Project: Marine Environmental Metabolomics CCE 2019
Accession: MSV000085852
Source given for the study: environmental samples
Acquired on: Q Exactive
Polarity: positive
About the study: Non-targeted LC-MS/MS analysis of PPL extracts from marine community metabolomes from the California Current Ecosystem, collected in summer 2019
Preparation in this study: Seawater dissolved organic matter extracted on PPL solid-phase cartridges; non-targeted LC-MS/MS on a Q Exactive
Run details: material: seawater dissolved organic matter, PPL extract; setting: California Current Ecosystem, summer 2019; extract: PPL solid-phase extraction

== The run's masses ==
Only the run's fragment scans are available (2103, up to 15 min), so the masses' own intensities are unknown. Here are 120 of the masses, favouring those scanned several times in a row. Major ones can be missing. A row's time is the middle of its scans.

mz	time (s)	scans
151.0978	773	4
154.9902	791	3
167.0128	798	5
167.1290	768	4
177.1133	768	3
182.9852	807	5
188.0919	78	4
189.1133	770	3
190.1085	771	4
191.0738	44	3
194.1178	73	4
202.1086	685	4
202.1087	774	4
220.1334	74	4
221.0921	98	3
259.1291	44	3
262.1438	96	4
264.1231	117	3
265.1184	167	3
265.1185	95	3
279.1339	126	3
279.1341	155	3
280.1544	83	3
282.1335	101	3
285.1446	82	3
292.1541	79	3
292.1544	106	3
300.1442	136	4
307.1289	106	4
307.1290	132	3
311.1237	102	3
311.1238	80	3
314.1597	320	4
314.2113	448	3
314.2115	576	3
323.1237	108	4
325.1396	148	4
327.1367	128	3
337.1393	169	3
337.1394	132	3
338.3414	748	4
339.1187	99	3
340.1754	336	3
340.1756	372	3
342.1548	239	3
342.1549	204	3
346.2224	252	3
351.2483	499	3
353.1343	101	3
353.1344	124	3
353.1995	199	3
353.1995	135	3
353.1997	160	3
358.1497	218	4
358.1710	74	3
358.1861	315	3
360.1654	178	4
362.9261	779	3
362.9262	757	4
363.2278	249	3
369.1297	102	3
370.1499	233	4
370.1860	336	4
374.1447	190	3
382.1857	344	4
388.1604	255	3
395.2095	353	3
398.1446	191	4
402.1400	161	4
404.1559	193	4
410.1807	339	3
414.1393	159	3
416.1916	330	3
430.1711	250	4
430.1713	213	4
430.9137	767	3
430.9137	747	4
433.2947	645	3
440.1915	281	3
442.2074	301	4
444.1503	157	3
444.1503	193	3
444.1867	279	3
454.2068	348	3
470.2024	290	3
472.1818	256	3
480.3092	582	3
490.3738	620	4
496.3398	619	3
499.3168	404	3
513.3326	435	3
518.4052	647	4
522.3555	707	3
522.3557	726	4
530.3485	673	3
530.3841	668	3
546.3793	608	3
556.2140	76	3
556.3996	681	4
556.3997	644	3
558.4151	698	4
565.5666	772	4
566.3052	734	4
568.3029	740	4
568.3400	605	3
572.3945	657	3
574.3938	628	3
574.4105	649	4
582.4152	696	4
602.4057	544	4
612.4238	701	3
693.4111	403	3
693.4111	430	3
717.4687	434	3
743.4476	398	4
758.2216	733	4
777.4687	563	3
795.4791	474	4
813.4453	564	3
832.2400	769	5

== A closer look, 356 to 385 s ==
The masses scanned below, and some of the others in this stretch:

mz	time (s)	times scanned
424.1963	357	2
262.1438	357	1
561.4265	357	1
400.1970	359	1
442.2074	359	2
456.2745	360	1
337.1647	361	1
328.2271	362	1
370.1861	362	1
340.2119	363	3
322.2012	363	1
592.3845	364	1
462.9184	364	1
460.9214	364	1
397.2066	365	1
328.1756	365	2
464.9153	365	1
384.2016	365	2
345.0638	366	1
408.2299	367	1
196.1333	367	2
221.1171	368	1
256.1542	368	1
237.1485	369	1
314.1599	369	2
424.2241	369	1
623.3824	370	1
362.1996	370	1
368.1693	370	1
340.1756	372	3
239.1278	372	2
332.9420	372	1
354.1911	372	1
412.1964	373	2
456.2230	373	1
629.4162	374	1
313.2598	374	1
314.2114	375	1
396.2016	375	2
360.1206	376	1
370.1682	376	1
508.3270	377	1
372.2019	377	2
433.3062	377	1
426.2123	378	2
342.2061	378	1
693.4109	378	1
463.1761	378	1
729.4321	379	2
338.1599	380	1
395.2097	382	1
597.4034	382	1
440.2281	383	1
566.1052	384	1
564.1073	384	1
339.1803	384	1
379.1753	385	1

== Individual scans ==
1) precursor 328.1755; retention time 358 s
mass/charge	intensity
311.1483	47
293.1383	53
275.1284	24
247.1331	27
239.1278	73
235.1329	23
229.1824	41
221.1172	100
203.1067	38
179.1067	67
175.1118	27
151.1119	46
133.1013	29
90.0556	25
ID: Ion formula C16H26NO6+; adduct and structure open.
Assigned peaks:
  m/z 151.1119 C10H15O+
  m/z 175.1118 C12H15O+
  m/z 179.1067 C11H15O2+
  m/z 203.1067 C13H15O2+
  m/z 221.1172 C13H17O3+
  m/z 235.1329 C14H19O3+ (C2H7NO3 lost)
  m/z 239.1278 C13H19O4+ (C3H7NO2 lost)
  m/z 247.1331 C15H19O3+
  m/z 275.1284 C16H19O4+ (2 H2O + NH3 lost)

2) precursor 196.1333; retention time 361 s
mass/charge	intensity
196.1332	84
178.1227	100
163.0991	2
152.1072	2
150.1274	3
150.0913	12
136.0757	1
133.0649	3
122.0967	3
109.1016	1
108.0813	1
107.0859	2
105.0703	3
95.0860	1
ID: Ion formula C11H18NO2+; adduct and structure open.
Assigned peaks:
  m/z 150.0913 C9H12NO+ (C2H6O lost)
  m/z 178.1227 C11H16NO+ (H2O lost)
  m/z 196.1332 C11H18NO2+ (precursor)

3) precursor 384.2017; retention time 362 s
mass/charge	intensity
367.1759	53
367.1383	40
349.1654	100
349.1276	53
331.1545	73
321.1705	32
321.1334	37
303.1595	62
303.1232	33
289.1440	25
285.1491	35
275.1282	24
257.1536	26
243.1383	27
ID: Ion C19H30NO7+, likely [M+NH4]+ of C19H26O7; structure open.
Assigned peaks:
  m/z 243.1383 C16H19O2+
  m/z 275.1282 C16H19O4+
  m/z 285.1491 C18H21O3+
  m/z 289.1440 C17H21O4+
  m/z 303.1232 C17H19O5+
  m/z 303.1595 C18H23O4+
  m/z 321.1334 C17H21O6+
  m/z 321.1705 C18H25O5+ (CH5NO2 lost)
  m/z 331.1545 C19H23O5+ (2 H2O + NH3 lost)
  m/z 349.1654 C19H25O6+ (H2O + NH3 lost)
  m/z 367.1759 C19H27O7+ (NH3 lost)

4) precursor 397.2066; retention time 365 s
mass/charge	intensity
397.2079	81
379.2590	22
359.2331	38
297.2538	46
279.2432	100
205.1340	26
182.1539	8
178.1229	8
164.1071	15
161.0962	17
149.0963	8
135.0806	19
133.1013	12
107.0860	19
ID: Small ions: 149.0963 C10H13O+, 135.0806 C9H11O+, 107.0860 C8H11+. No confident formula. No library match.

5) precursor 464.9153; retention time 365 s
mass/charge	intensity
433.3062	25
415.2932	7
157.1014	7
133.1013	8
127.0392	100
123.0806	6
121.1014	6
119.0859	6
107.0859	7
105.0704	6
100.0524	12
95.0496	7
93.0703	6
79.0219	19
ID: Small ions: 157.1014 C12H13+, 127.0392 C6H7O3+, 123.0806 C8H11O+, 121.1014 C9H13+, 119.0859 C9H11+, 107.0859 C8H11+, 105.0704 C8H9+, 95.0496 C6H7O+, 93.0703 C7H9+. No confident formula. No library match.

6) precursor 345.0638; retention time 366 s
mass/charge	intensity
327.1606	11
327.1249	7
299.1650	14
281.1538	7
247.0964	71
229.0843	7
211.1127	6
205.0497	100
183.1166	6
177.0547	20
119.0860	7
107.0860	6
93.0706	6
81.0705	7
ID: Ion C14H17O8S+, likely [M+H]+ of C14H16O8S; structure open.
Assigned peaks:
  m/z 81.0705 C6H9+
  m/z 93.0706 C7H9+
  m/z 107.0860 C8H11+
  m/z 119.0860 C9H11+
  m/z 177.0547 C10H9O3+
  m/z 205.0497 C11H9O4+
  m/z 247.0964 C14H15O4+ (H2O4S lost)

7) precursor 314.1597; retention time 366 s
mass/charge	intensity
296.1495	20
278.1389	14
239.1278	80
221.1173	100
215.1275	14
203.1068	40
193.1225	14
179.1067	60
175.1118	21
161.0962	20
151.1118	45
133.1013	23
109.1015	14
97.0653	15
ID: Ion formula C15H24NO6+; adduct and structure open.
Assigned peaks:
  m/z 97.0653 C6H9O+
  m/z 109.1015 C8H13+
  m/z 151.1118 C10H15O+
  m/z 161.0962 C11H13O+
  m/z 175.1118 C12H15O+
  m/z 179.1067 C11H15O2+
  m/z 193.1225 C12H17O2+
  m/z 203.1068 C13H15O2+
  m/z 221.1173 C13H17O3+ (C2H7NO3 lost)
  m/z 239.1278 C13H19O4+ (C2H5NO2 lost)
  m/z 278.1389 C15H20NO4+ (2 H2O lost)
  m/z 296.1495 C15H22NO5+ (H2O lost)

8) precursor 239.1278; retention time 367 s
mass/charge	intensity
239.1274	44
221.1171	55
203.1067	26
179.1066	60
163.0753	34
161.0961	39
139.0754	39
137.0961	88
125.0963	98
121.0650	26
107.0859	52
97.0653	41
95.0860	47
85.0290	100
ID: Ion formula C13H19O4+; adduct and structure open.
Assigned peaks:
  m/z 85.0290 C4H5O2+
  m/z 95.0860 C7H11+
  m/z 97.0653 C6H9O+
  m/z 107.0859 C8H11+
  m/z 121.0650 C8H9O+
  m/z 125.0963 C8H13O+
  m/z 137.0961 C9H13O+
  m/z 139.0754 C8H11O2+
  m/z 161.0961 C11H13O+ (C2H6O3 lost)
  m/z 163.0753 C10H11O2+ (C3H8O2 lost)
  m/z 179.1066 C11H15O2+ (C2H4O2 lost)
  m/z 203.1067 C13H15O2+ (2 H2O lost)
  m/z 221.1171 C13H17O3+ (H2O lost)
  m/z 239.1274 C13H19O4+ (precursor)

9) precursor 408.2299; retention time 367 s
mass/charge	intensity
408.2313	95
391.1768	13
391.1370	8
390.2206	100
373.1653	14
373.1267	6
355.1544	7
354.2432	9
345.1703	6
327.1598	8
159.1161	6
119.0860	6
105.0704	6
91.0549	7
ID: Precursor loses H2O to 390.2206. Small ions: 119.0860 C9H11+, 105.0704 C8H9+, 91.0549 C7H7+. Formula candidates: C23H35ClNO3+ 0.24. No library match.

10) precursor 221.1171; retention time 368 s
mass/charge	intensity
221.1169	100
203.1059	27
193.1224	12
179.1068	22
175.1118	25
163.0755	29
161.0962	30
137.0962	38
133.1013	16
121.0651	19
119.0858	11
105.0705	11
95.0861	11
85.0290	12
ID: Ion formula C13H17O3+; adduct and structure open.
Assigned peaks:
  m/z 85.0290 C4H5O2+
  m/z 95.0861 C7H11+
  m/z 105.0705 C8H9+
  m/z 119.0858 C9H11+
  m/z 121.0651 C8H9O+
  m/z 137.0962 C9H13O+ (C4H4O2 lost)
  m/z 161.0962 C11H13O+ (C2H4O2 lost)
  m/z 163.0755 C10H11O2+ (C3H6O lost)
  m/z 175.1118 C12H15O+ (CH2O2 lost)
  m/z 179.1068 C11H15O2+ (C2H2O lost)
  m/z 193.1224 C12H17O2+ (CO lost)
  m/z 221.1169 C13H17O3+ (precursor)

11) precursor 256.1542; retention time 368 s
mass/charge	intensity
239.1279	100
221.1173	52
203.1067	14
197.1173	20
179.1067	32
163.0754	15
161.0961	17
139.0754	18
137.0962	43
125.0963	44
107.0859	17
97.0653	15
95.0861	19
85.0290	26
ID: Ion formula C13H22NO4+; adduct and structure open.
Assigned peaks:
  m/z 85.0290 C4H5O2+
  m/z 95.0861 C7H11+
  m/z 97.0653 C6H9O+
  m/z 107.0859 C8H11+
  m/z 125.0963 C8H13O+
  m/z 137.0962 C9H13O+
  m/z 139.0754 C8H11O2+
  m/z 161.0961 C11H13O+
  m/z 163.0754 C10H11O2+
  m/z 179.1067 C11H15O2+ (C2H7NO2 lost)
  m/z 197.1173 C11H17O3+ (C2H5NO lost)
  m/z 203.1067 C13H15O2+ (2 H2O + NH3 lost)
  m/z 221.1173 C13H17O3+ (H2O + NH3 lost)
  m/z 239.1279 C13H19O4+ (NH3 lost)

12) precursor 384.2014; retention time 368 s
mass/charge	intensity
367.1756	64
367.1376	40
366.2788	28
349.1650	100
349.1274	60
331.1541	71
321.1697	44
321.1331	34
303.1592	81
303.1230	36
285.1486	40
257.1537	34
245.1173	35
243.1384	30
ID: Ion C19H30NO7+, likely [M+NH4]+ of C19H26O7; structure open.
Assigned peaks:
  m/z 243.1384 C16H19O2+
  m/z 257.1537 C17H21O2+
  m/z 303.1230 C17H19O5+
  m/z 303.1592 C18H23O4+
  m/z 321.1697 C18H25O5+ (CH5NO2 lost)
  m/z 331.1541 C19H23O5+ (2 H2O + NH3 lost)
  m/z 349.1650 C19H25O6+ (H2O + NH3 lost)
  m/z 367.1756 C19H27O7+ (NH3 lost)

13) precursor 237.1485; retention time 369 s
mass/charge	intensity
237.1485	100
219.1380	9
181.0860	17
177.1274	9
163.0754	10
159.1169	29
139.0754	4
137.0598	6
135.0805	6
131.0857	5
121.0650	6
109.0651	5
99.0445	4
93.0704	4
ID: Ion C14H21O3+, likely [M+H]+ of C14H20O3; structure open.
Assigned peaks:
  m/z 93.0704 C7H9+
  m/z 99.0445 C5H7O2+
  m/z 109.0651 C7H9O+
  m/z 121.0650 C8H9O+
  m/z 131.0857 C10H11+
  m/z 135.0805 C9H11O+
  m/z 137.0598 C8H9O2+
  m/z 139.0754 C8H11O2+ (C6H10O lost)
  m/z 159.1169 C12H15+ (C2H6O3 lost)
  m/z 163.0754 C10H11O2+ (C4H10O lost)
  m/z 177.1274 C12H17O+ (C2H4O2 lost)
  m/z 181.0860 C10H13O3+ (C4H8 lost)
  m/z 219.1380 C14H19O2+ (H2O lost)
  m/z 237.1485 C14H21O3+ (precursor)

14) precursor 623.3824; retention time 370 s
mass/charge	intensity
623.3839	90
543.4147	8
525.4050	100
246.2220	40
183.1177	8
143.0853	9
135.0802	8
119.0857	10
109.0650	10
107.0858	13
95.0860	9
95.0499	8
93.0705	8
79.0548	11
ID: Small ions: 119.0857 C9H11+, 109.0650 C7H9O+, 107.0858 C8H11+, 95.0860 C7H11+, 95.0499 C6H7O+, 93.0705 C7H9+, 79.0548 C6H7+. No confident formula. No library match.

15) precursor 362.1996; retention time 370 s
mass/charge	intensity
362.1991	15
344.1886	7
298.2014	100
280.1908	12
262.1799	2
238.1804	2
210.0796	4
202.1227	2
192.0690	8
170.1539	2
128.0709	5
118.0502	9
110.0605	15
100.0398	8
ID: C17H32NO5S+ fits the precursor's mass; [M+H]+ of C17H31NO5S. Structure not assigned.
Assigned peaks:
  m/z 100.0398 C4H6NO2+
  m/z 110.0605 C6H8NO+
  m/z 118.0502 C4H8NO3+
  m/z 128.0709 C6H10NO2+
  m/z 192.0690 C7H14NO3S+
  m/z 210.0796 C7H16NO4S+
  m/z 280.1908 C16H26NO3+
  m/z 298.2014 C16H28NO4+ (CH4OS lost)
  m/z 362.1991 C17H32NO5S+ (precursor)

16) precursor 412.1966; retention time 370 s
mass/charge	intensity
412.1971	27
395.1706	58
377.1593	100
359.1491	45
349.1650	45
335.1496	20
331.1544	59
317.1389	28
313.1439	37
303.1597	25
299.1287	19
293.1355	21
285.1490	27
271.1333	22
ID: Ion C20H30NO8+, likely [M+NH4]+ of C20H26O8; structure open.
Assigned peaks:
  m/z 271.1333 C17H19O3+
  m/z 285.1490 C18H21O3+
  m/z 299.1287 C18H19O4+
  m/z 303.1597 C18H23O4+
  m/z 313.1439 C19H21O4+
  m/z 317.1389 C18H21O5+
  m/z 331.1544 C19H23O5+
  m/z 335.1496 C18H23O6+ (C2H7NO2 lost)
  m/z 349.1650 C19H25O6+ (CH5NO2 lost)
  m/z 359.1491 C20H23O6+ (2 H2O + NH3 lost)
  m/z 395.1706 C20H27O8+ (NH3 lost)
  m/z 412.1971 C20H30NO8+ (precursor)

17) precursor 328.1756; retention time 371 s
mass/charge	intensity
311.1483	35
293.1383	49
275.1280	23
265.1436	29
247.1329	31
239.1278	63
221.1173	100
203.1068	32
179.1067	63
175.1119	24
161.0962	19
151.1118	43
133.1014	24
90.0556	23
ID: Ion formula C16H26NO6+; adduct and structure open.
Assigned peaks:
  m/z 151.1118 C10H15O+
  m/z 161.0962 C11H13O+
  m/z 175.1119 C12H15O+
  m/z 179.1067 C11H15O2+
  m/z 203.1068 C13H15O2+
  m/z 221.1173 C13H17O3+
  m/z 239.1278 C13H19O4+ (C3H7NO2 lost)
  m/z 247.1329 C15H19O3+
  m/z 265.1436 C15H21O4+ (CH5NO2 lost)
  m/z 275.1280 C16H19O4+ (2 H2O + NH3 lost)

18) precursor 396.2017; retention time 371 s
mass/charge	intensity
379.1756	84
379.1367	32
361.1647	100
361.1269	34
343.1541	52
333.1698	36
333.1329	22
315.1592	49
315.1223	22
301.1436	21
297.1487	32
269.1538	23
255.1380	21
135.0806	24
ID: Ion C20H30NO7+, likely [M+NH4]+ of C20H26O7; structure open.
Assigned peaks:
  m/z 135.0806 C9H11O+
  m/z 255.1380 C17H19O2+
  m/z 269.1538 C18H21O2+
  m/z 297.1487 C19H21O3+
  m/z 301.1436 C18H21O4+
  m/z 315.1592 C19H23O4+
  m/z 333.1698 C19H25O5+ (CH5NO2 lost)
  m/z 343.1541 C20H23O5+ (2 H2O + NH3 lost)
  m/z 361.1647 C20H25O6+ (H2O + NH3 lost)
  m/z 379.1756 C20H27O7+ (NH3 lost)

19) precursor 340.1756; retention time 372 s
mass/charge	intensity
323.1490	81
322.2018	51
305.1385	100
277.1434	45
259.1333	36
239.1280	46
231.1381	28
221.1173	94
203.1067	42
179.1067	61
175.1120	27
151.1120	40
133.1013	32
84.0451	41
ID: Ion formula C17H26NO6+; adduct and structure open.
Assigned peaks:
  m/z 151.1120 C10H15O+
  m/z 175.1120 C12H15O+
  m/z 179.1067 C11H15O2+
  m/z 203.1067 C13H15O2+
  m/z 221.1173 C13H17O3+
  m/z 231.1381 C15H19O2+
  m/z 239.1280 C13H19O4+
  m/z 259.1333 C16H19O3+
  m/z 305.1385 C17H21O5+ (H2O + NH3 lost)
  m/z 323.1490 C17H23O6+ (NH3 lost)

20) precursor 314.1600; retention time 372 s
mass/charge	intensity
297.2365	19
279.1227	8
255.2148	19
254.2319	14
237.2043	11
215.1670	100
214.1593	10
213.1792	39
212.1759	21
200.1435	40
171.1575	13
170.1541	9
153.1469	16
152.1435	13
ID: Ion formula C15H24NO6+; adduct and structure open.

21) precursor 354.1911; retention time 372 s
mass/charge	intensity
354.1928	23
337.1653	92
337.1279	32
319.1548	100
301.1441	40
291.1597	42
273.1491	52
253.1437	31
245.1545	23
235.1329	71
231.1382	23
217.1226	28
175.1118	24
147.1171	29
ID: Ion formula C18H28NO6+; adduct and structure open.
Assigned peaks:
  m/z 147.1171 C11H15+
  m/z 175.1118 C12H15O+
  m/z 217.1226 C14H17O2+
  m/z 231.1382 C15H19O2+
  m/z 235.1329 C14H19O3+
  m/z 245.1545 C16H21O2+
  m/z 253.1437 C14H21O4+
  m/z 273.1491 C17H21O3+
  m/z 291.1597 C17H23O4+ (CH5NO2 lost)
  m/z 301.1441 C18H21O4+ (2 H2O + NH3 lost)
  m/z 319.1548 C18H23O5+ (H2O + NH3 lost)
  m/z 337.1653 C18H25O6+ (NH3 lost)
  m/z 354.1928 C18H28NO6+ (precursor)

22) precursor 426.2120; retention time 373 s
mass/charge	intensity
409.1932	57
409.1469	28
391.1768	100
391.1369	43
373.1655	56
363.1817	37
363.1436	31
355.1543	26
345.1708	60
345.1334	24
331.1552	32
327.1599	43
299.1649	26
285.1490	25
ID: Ion C21H32NO8+, likely [M+NH4]+ of C21H28O8; structure open.
Assigned peaks:
  m/z 285.1490 C18H21O3+
  m/z 299.1649 C19H23O3+
  m/z 327.1599 C20H23O4+
  m/z 331.1552 C19H23O5+
  m/z 345.1334 C19H21O6+
  m/z 345.1708 C20H25O5+
  m/z 355.1543 C21H23O5+
  m/z 363.1817 C20H27O6+ (CH5NO2 lost)
  m/z 373.1655 C21H25O6+ (2 H2O + NH3 lost)
  m/z 391.1768 C21H27O7+ (H2O + NH3 lost)

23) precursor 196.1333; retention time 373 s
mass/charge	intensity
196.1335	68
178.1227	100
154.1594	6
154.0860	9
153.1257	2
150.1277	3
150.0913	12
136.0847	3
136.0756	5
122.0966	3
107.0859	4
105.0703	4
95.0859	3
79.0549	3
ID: Ion formula C11H18NO2+; adduct and structure open.
Assigned peaks:
  m/z 105.0703 C8H9+ (C3H9NO2 lost)
  m/z 107.0859 C8H11+ (C3H7NO2 lost)
  m/z 136.0756 C8H10NO+ (C3H8O lost)
  m/z 150.0913 C9H12NO+ (C2H6O lost)
  m/z 154.0860 C8H12NO2+ (C3H6 lost)
  m/z 178.1227 C11H16NO+ (H2O lost)
  m/z 196.1335 C11H18NO2+ (precursor)

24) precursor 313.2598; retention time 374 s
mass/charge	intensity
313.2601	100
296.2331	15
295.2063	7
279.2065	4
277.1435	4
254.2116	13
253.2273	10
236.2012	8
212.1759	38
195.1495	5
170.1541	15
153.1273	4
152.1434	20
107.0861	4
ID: Ion C16H33N4O2+, likely [M+H]+ of C16H32N4O2; structure open.
Assigned peaks:
  m/z 107.0861 C8H11+
  m/z 152.1434 C10H18N+
  m/z 153.1273 C10H17O+
  m/z 170.1541 C10H20NO+
  m/z 195.1495 C11H19N2O+
  m/z 212.1759 C11H22N3O+
  m/z 236.2012 C15H26NO+ (CH7N3O lost)
  m/z 254.2116 C15H28NO2+ (CH5N3 lost)
  m/z 313.2601 C16H33N4O2+ (precursor)

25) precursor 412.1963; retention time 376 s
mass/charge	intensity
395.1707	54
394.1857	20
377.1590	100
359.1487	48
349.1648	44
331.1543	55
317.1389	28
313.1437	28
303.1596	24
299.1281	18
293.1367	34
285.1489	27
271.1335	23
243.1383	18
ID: Ion C20H30NO8+, likely [M+NH4]+ of C20H26O8; structure open.
Assigned peaks:
  m/z 243.1383 C16H19O2+
  m/z 271.1335 C17H19O3+
  m/z 285.1489 C18H21O3+
  m/z 299.1281 C18H19O4+
  m/z 303.1596 C18H23O4+
  m/z 313.1437 C19H21O4+
  m/z 317.1389 C18H21O5+
  m/z 331.1543 C19H23O5+
  m/z 349.1648 C19H25O6+ (CH5NO2 lost)
  m/z 395.1707 C20H27O8+ (NH3 lost)

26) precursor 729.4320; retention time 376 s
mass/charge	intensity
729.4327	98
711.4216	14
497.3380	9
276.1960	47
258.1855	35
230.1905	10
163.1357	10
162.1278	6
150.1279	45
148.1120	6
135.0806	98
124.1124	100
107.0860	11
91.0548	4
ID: Tentative composition C40H61N2O10+.
Assigned peaks:
  m/z 91.0548 C7H7+
  m/z 107.0860 C8H11+
  m/z 124.1124 C8H14N+
  m/z 135.0806 C9H11O+
  m/z 148.1120 C10H14N+
  m/z 150.1279 C10H16N+
  m/z 162.1278 C11H16N+
  m/z 230.1905 C16H24N+
  m/z 258.1855 C17H24NO+
  m/z 276.1960 C17H26NO2+
  m/z 497.3380 C30H45N2O4+
  m/z 729.4327 C40H61N2O10+ (precursor)

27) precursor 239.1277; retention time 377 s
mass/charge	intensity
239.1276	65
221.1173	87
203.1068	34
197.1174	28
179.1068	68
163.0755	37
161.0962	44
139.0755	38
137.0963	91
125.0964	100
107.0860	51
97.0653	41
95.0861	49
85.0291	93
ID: Ion formula C13H19O4+; adduct and structure open.
Assigned peaks:
  m/z 85.0291 C4H5O2+
  m/z 95.0861 C7H11+
  m/z 97.0653 C6H9O+
  m/z 107.0860 C8H11+
  m/z 125.0964 C8H13O+
  m/z 137.0963 C9H13O+
  m/z 139.0755 C8H11O2+
  m/z 161.0962 C11H13O+ (C2H6O3 lost)
  m/z 163.0755 C10H11O2+ (C3H8O2 lost)
  m/z 179.1068 C11H15O2+ (C2H4O2 lost)
  m/z 197.1174 C11H17O3+ (C2H2O lost)
  m/z 203.1068 C13H15O2+ (2 H2O lost)
  m/z 221.1173 C13H17O3+ (H2O lost)
  m/z 239.1276 C13H19O4+ (precursor)

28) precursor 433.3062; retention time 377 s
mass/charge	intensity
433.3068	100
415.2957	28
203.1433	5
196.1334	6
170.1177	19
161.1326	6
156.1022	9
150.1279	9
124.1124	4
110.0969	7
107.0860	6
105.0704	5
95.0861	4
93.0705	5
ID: Ion formula C25H41N2O4+; adduct and structure open.
Assigned peaks:
  m/z 93.0705 C7H9+
  m/z 95.0861 C7H11+
  m/z 105.0704 C8H9+
  m/z 107.0860 C8H11+
  m/z 110.0969 C7H12N+
  m/z 124.1124 C8H14N+
  m/z 150.1279 C10H16N+
  m/z 156.1022 C8H14NO2+
  m/z 161.1326 C12H17+
  m/z 170.1177 C9H16NO2+
  m/z 196.1334 C11H18NO2+
  m/z 203.1433 C14H19O+
  m/z 415.2957 C25H39N2O3+ (H2O lost)
  m/z 433.3068 C25H41N2O4+ (precursor)

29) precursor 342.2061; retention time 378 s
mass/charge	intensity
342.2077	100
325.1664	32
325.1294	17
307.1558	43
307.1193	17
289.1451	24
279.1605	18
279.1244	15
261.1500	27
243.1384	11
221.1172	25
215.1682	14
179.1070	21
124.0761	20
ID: Tentative composition C21H28NO3+.
Assigned peaks:
  m/z 124.0761 C7H10NO+
  m/z 179.1070 C11H15O2+
  m/z 215.1682 C15H21N+•
  m/z 221.1172 C13H17O3+
  m/z 243.1384 C16H19O2+ (C5H9NO lost)
  m/z 261.1500 C16H21O3+ (C5H7N lost)
  m/z 342.2077 C21H28NO3+ (precursor)

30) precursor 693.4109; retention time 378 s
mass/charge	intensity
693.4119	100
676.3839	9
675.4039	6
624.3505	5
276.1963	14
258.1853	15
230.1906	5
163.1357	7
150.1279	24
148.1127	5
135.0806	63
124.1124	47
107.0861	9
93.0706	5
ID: Formula candidates: C40H57N2O8+ 0.56. The first would be C40H56N2O8 as [M+H]+. Under C40H57N2O8+: assigned product ions: 675.4039 C40H55N2O7+, 276.1963 C17H26NO2+, 258.1853 C17H24NO+, 230.1906 C16H24N+, 150.1279 C10H16N+, 148.1127 C10H14N+, 135.0806 C9H11O+, 124.1124 C8H14N+, 107.0861 C8H11+, 93.0706 C7H9+. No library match.

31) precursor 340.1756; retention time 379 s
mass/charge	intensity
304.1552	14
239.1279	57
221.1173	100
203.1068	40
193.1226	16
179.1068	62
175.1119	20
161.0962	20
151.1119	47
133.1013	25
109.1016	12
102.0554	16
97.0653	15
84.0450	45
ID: Ion formula C17H26NO6+; adduct and structure open.
Assigned peaks:
  m/z 84.0450 C4H6NO+
  m/z 97.0653 C6H9O+
  m/z 102.0554 C4H8NO2+
  m/z 109.1016 C8H13+
  m/z 151.1119 C10H15O+
  m/z 161.0962 C11H13O+
  m/z 175.1119 C12H15O+
  m/z 179.1068 C11H15O2+
  m/z 193.1226 C12H17O2+
  m/z 203.1068 C13H15O2+
  m/z 221.1173 C13H17O3+
  m/z 239.1279 C13H19O4+
  m/z 304.1552 C17H22NO4+ (2 H2O lost)

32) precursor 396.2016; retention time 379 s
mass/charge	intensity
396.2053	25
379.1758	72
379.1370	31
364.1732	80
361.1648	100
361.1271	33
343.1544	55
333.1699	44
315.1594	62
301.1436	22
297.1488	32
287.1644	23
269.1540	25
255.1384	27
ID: Ion C20H30NO7+, likely [M+NH4]+ of C20H26O7; structure open.
Assigned peaks:
  m/z 255.1384 C17H19O2+
  m/z 269.1540 C18H21O2+
  m/z 287.1644 C18H23O3+
  m/z 297.1488 C19H21O3+
  m/z 301.1436 C18H21O4+
  m/z 315.1594 C19H23O4+
  m/z 333.1699 C19H25O5+ (CH5NO2 lost)
  m/z 343.1544 C20H23O5+ (2 H2O + NH3 lost)
  m/z 361.1648 C20H25O6+ (H2O + NH3 lost)
  m/z 379.1758 C20H27O7+ (NH3 lost)
  m/z 396.2053 C20H30NO7+ (precursor)

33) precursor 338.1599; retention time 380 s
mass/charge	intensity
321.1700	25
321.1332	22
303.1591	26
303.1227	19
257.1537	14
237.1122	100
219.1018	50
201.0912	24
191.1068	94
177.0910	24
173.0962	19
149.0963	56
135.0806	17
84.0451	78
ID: Ion formula C17H24NO6+; adduct and structure open.
Assigned peaks:
  m/z 84.0451 C4H6NO+
  m/z 135.0806 C9H11O+
  m/z 149.0963 C10H13O+
  m/z 173.0962 C12H13O+
  m/z 177.0910 C11H13O2+
  m/z 191.1068 C12H15O2+
  m/z 201.0912 C13H13O2+
  m/z 219.1018 C13H15O3+
  m/z 237.1122 C13H17O4+

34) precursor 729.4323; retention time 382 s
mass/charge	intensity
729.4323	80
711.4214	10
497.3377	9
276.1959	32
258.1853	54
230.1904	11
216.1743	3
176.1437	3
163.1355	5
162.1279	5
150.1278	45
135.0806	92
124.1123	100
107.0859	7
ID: Tentative composition C40H61N2O10+.
Assigned peaks:
  m/z 107.0859 C8H11+
  m/z 124.1123 C8H14N+
  m/z 135.0806 C9H11O+
  m/z 150.1278 C10H16N+
  m/z 162.1279 C11H16N+
  m/z 230.1904 C16H24N+
  m/z 258.1853 C17H24NO+
  m/z 276.1959 C17H26NO2+
  m/z 497.3377 C30H45N2O4+
  m/z 729.4323 C40H61N2O10+ (precursor)

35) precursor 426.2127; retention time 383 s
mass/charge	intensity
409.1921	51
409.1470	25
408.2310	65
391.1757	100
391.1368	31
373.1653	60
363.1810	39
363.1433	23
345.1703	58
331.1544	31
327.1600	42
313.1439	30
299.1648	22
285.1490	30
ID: Ion C21H32NO8+, likely [M+NH4]+ of C21H28O8; structure open.
Assigned peaks:
  m/z 285.1490 C18H21O3+
  m/z 299.1648 C19H23O3+
  m/z 313.1439 C19H21O4+
  m/z 327.1600 C20H23O4+
  m/z 331.1544 C19H23O5+
  m/z 345.1703 C20H25O5+
  m/z 363.1810 C20H27O6+ (CH5NO2 lost)
  m/z 373.1653 C21H25O6+ (2 H2O + NH3 lost)
  m/z 391.1757 C21H27O7+ (H2O + NH3 lost)

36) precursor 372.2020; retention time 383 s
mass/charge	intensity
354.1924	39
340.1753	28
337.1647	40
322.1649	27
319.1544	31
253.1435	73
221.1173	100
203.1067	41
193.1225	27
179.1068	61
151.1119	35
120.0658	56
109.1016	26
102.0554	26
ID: Tentative composition C18H30NO7+.
Assigned peaks:
  m/z 102.0554 C4H8NO2+
  m/z 109.1016 C8H13+
  m/z 120.0658 C4H10NO3+
  m/z 151.1119 C10H15O+
  m/z 179.1068 C11H15O2+
  m/z 193.1225 C12H17O2+
  m/z 203.1067 C13H15O2+
  m/z 221.1173 C13H17O3+
  m/z 253.1435 C14H21O4+
  m/z 319.1544 C18H23O5+ (2 H2O + NH3 lost)
  m/z 337.1647 C18H25O6+ (H2O + NH3 lost)
  m/z 354.1924 C18H28NO6+ (H2O lost)

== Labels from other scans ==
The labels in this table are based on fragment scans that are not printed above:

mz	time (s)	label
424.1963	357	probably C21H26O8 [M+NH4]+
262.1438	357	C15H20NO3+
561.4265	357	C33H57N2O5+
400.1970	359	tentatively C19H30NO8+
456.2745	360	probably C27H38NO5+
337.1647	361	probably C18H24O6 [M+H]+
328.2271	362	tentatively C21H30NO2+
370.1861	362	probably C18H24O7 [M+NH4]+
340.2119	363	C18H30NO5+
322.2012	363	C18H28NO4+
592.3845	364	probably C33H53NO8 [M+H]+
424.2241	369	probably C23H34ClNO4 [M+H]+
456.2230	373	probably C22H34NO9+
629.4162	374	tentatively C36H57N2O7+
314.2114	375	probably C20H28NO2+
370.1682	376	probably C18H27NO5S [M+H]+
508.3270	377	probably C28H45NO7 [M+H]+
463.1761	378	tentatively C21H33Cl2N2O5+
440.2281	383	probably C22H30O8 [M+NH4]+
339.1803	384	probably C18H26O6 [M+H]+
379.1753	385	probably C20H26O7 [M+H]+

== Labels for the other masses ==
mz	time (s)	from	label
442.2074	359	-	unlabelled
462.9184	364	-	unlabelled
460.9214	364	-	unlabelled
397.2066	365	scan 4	unlabelled
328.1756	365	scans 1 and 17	C16H26NO6+
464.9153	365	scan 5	unlabelled
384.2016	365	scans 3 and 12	probably C19H26O7 [M+NH4]+
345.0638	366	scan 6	probably C14H16O8S [M+H]+
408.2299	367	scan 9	unlabelled
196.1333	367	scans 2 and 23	C11H18NO2+
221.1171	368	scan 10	C13H17O3+
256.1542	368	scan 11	C13H22NO4+
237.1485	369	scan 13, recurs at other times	probably C14H20O3 [M+H]+ (perhaps background, or a peak's tail)
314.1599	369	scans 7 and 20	C15H24NO6+
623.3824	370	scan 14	unlabelled
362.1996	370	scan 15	probably C17H31NO5S [M+H]+
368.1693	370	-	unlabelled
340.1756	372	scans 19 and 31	C17H26NO6+
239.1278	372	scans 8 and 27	C13H19O4+
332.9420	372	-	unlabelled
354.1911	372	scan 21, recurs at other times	C18H28NO6+ (perhaps background, or a peak's tail)
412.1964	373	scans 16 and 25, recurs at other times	probably C20H26O8 [M+NH4]+ (perhaps background, or a peak's tail)
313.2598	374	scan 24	probably C16H32N4O2 [M+H]+
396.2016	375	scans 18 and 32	probably C20H26O7 [M+NH4]+
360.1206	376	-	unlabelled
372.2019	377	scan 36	tentatively C18H30NO7+
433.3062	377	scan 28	C25H41N2O4+
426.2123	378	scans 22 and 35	probably C21H28O8 [M+NH4]+
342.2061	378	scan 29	tentatively C21H28NO3+
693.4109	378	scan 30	unlabelled
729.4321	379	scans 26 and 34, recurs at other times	tentatively C40H61N2O10+ (perhaps background, or a peak's tail)
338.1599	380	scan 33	C17H24NO6+
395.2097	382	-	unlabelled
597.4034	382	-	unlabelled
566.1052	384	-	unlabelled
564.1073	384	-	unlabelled